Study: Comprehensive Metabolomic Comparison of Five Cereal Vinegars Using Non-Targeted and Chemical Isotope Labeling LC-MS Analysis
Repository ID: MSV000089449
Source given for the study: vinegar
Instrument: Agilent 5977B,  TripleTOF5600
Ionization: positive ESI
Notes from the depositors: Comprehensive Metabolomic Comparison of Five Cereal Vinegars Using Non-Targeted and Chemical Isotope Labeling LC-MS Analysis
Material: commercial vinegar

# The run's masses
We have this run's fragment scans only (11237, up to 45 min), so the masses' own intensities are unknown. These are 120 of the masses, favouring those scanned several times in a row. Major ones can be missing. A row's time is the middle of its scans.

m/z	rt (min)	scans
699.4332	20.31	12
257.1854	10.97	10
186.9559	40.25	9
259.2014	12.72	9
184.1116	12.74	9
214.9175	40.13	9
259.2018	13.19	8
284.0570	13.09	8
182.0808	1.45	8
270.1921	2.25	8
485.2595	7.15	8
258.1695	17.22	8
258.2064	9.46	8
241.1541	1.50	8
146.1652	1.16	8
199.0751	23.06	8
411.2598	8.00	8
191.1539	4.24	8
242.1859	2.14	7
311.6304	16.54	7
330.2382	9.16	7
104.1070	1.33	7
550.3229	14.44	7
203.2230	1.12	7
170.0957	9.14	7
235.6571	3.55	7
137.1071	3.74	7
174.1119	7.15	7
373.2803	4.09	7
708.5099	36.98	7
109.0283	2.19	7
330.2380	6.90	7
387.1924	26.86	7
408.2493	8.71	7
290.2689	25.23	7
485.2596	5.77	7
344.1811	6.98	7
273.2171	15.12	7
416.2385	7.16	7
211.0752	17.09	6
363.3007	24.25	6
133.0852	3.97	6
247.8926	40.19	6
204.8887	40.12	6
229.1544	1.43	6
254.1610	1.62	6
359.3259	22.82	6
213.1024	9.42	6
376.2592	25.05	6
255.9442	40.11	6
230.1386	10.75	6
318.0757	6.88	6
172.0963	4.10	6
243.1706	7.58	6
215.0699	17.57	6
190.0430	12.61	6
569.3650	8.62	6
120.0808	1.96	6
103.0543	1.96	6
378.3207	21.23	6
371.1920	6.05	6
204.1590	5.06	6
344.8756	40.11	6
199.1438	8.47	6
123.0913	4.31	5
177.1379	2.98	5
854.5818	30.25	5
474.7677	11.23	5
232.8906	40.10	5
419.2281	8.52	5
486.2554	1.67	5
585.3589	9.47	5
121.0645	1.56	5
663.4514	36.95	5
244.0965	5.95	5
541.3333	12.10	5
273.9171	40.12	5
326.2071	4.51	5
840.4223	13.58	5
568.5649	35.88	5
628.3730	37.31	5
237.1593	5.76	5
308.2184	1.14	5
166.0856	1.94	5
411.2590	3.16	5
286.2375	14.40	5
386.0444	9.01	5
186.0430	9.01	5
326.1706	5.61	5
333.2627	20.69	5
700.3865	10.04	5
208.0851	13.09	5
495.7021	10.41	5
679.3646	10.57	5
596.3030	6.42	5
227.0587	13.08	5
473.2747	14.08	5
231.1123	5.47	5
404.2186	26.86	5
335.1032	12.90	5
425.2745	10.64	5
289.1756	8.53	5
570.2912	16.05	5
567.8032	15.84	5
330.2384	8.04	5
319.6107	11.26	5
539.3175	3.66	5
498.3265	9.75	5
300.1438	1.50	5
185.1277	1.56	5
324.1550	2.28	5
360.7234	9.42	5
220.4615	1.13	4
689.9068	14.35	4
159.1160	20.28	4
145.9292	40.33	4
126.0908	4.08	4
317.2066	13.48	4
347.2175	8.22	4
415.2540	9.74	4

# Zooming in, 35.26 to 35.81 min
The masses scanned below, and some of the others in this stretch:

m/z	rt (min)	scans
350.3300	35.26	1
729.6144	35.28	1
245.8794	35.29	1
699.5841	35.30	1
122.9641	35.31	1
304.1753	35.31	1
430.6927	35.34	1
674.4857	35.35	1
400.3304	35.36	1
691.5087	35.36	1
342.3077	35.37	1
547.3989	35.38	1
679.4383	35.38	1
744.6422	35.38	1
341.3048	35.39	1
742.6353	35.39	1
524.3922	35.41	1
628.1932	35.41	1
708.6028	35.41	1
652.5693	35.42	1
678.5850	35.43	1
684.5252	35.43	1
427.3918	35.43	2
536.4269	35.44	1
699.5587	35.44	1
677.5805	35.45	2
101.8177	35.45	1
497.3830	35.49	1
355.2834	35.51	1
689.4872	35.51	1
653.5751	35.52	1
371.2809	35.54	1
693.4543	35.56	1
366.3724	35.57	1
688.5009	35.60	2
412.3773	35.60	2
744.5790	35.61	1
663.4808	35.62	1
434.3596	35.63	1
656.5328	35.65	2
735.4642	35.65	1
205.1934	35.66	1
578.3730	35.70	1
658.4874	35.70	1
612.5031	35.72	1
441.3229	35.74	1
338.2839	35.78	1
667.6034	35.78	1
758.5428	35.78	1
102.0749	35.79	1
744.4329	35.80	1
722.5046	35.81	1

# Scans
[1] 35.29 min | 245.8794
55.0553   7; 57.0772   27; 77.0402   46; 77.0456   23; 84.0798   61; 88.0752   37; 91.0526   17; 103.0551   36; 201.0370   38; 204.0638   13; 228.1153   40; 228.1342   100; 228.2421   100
No confident formula. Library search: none.

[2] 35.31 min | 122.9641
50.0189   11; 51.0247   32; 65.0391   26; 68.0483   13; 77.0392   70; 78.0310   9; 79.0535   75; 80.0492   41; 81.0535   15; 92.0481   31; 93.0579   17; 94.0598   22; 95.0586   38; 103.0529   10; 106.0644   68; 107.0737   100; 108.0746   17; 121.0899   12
No confident formula. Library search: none.

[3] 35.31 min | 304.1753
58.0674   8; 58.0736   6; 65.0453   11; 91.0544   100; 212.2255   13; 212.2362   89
Best ion formula, uncertain: C14H26NO6+. The call may need more than this one scan.

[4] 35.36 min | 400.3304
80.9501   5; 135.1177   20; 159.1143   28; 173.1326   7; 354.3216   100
Best ion formula, uncertain: C27H43O2+. What was isolated is the M+1 isotope of that ion.

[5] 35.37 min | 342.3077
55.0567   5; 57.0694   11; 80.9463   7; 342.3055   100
Ion formula C21H41O3+; adduct and structure open. What was isolated is the M+1 isotope of that ion.

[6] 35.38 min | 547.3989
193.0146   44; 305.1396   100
Ion C33H55O6+, likely [M+H]+ of C33H54O6; structure open.
Fragment ions: 193.0146 C9H5O5+ | 305.1396 C17H21O5+

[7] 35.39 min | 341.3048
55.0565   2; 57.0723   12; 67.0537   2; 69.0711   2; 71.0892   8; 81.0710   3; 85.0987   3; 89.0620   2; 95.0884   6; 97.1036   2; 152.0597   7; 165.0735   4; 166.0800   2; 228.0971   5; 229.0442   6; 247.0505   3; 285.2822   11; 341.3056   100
Ion formula C21H41O3+; adduct and structure open.

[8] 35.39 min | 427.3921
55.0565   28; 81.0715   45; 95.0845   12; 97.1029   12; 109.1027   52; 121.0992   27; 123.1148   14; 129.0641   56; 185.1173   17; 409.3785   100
Best ion formula, uncertain: C30H51O+. A better scan would help confirm this.

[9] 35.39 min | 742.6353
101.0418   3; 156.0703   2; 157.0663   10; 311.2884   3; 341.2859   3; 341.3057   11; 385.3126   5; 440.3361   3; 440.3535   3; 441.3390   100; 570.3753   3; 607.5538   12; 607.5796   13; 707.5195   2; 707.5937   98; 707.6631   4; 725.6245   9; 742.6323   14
DG 18:0_26:6, C47H80O5, [M+NH4]+; diacylglycerol by its class-specific fragments. Double-bond positions are not determined.
Fragment ions: 341.3057 C21H41O3+ | 385.3126 C26H41O2+ | 441.3390 C29H45O3+ | 607.5796 C43H75O+ loss of C4H9NO4 | 707.5937 C47H79O4+ loss of H2O + NH3 | 742.6323 C47H84NO5+ (precursor)

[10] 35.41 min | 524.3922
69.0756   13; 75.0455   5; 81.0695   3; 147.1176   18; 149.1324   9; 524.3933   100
By mass alone: 149.1324 C11H17+, 147.1176 C11H15+, 81.0695 C6H9+. No confident formula. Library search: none.

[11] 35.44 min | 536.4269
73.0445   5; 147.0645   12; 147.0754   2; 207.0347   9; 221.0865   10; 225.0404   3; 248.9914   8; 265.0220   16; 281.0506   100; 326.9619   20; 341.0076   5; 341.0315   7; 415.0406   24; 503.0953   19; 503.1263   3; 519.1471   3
Likely siloxane background ion.

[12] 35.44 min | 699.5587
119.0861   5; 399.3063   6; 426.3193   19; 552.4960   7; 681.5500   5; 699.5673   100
Mass differences fit H2O to 681.5500. By mass alone: 119.0861 C9H11+. No confident formula. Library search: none.

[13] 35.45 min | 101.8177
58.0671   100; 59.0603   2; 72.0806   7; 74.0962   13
No confident formula. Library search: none.

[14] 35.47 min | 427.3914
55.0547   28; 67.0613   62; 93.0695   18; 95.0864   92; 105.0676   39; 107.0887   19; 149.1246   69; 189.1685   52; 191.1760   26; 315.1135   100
Best ion formula, uncertain: C30H51O+.

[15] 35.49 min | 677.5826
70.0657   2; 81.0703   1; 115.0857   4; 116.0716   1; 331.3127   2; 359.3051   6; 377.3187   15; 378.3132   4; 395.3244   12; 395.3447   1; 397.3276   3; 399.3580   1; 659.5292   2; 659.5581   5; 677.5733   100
By mass alone: 116.0716 C5H10NO2+, 115.0857 C5H11N2O+, 81.0703 C6H9+, 70.0657 C4H8N+. No confident formula. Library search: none.

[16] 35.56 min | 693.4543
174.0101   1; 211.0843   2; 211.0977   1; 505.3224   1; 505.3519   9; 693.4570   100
Best ion formula, uncertain: C37H66NaO10+.
Fragment ions: 211.0977 C11H15O4+ | 693.4570 C37H66NaO10+ (precursor)

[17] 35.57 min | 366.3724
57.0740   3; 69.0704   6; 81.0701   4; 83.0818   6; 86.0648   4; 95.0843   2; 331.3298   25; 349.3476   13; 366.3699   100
Mass differences fit NH3 to 349.3476. By mass alone: 81.0701 C6H9+, 69.0704 C5H9+. No confident formula. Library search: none.

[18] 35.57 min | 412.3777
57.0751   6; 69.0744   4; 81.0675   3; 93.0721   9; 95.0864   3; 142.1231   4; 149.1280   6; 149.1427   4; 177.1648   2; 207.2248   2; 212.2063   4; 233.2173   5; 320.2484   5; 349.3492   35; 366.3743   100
Ion formula C25H50NO3+; adduct and structure open. A better scan would help confirm this.
Fragment ions: 349.3492 C24H45O+ loss of CH5NO2 | 366.3743 C24H48NO+ loss of CH2O2

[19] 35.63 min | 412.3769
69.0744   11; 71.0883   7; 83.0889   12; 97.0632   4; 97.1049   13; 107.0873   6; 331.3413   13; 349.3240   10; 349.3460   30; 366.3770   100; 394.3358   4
Best ion formula, uncertain: C25H50NO3+. A better scan would help confirm this.

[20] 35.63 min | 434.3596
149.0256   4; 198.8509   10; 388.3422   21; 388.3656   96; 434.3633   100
Best ion formula, uncertain: C25H49NNaO3+. Another ion of the same compound would help confirm this.

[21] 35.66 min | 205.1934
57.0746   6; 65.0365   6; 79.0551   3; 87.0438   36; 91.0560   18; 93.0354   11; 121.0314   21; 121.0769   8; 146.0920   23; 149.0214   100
Best ion formula, uncertain: C15H25+. The call may need more than this one scan. Some main peaks are unassigned, so the spectrum may be mixed.

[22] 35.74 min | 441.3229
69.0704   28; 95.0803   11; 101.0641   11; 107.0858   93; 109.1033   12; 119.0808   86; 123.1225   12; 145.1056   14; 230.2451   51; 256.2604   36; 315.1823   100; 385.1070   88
By mass alone: 119.0808 C4H11N2O2+, 107.0858 C8H11+, 69.0704 C5H9+. No confident formula. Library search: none.

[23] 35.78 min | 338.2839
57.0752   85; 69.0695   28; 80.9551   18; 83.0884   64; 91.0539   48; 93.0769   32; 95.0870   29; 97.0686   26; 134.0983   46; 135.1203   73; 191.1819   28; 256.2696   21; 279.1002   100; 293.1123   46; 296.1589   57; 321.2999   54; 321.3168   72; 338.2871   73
By mass alone: 91.0539 C7H7+, 69.0695 C5H9+. No confident formula. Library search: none.

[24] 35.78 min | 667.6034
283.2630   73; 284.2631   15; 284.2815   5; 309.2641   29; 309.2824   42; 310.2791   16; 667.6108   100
Best ion formula, uncertain: C41H80NO5+. What was isolated is the M+1 isotope of that ion.

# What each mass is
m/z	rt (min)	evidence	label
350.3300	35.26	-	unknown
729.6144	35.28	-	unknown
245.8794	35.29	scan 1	unknown
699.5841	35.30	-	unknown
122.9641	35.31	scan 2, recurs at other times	unknown (perhaps background, or a peak's tail)
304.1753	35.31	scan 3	tentatively C14H26NO6+
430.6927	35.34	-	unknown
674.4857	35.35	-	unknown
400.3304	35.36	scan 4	perhaps an isotope peak of C27H43O2+
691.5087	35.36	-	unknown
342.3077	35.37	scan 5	perhaps an isotope peak of C21H41O3+
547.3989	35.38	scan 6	probably C33H54O6 [M+H]+
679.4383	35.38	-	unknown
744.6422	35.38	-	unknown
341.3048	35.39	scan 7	probably C21H41O3+
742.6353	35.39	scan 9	DG 18:0_26:6, C47H80O5 [M+NH4]+
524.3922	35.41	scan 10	unknown
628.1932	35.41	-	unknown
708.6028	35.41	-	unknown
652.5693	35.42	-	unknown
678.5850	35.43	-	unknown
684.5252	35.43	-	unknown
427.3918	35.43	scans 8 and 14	tentatively C30H51O+
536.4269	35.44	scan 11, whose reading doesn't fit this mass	unknown
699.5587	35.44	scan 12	unknown
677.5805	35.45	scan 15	unknown
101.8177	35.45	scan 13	unknown
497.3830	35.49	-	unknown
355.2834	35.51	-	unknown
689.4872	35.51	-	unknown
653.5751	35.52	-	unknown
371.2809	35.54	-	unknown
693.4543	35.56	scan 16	tentatively C37H66NaO10+
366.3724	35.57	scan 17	unknown
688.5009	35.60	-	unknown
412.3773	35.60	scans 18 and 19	probably C25H50NO3+
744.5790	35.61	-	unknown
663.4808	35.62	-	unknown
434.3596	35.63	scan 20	tentatively C25H49NNaO3+
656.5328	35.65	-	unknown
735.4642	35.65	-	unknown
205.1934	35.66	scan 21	tentatively C15H25+ (the spectrum may be mixed)
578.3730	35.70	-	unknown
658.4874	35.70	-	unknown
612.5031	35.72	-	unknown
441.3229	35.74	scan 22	unknown
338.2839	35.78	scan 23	unknown
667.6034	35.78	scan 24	perhaps an isotope peak of C41H80NO5+
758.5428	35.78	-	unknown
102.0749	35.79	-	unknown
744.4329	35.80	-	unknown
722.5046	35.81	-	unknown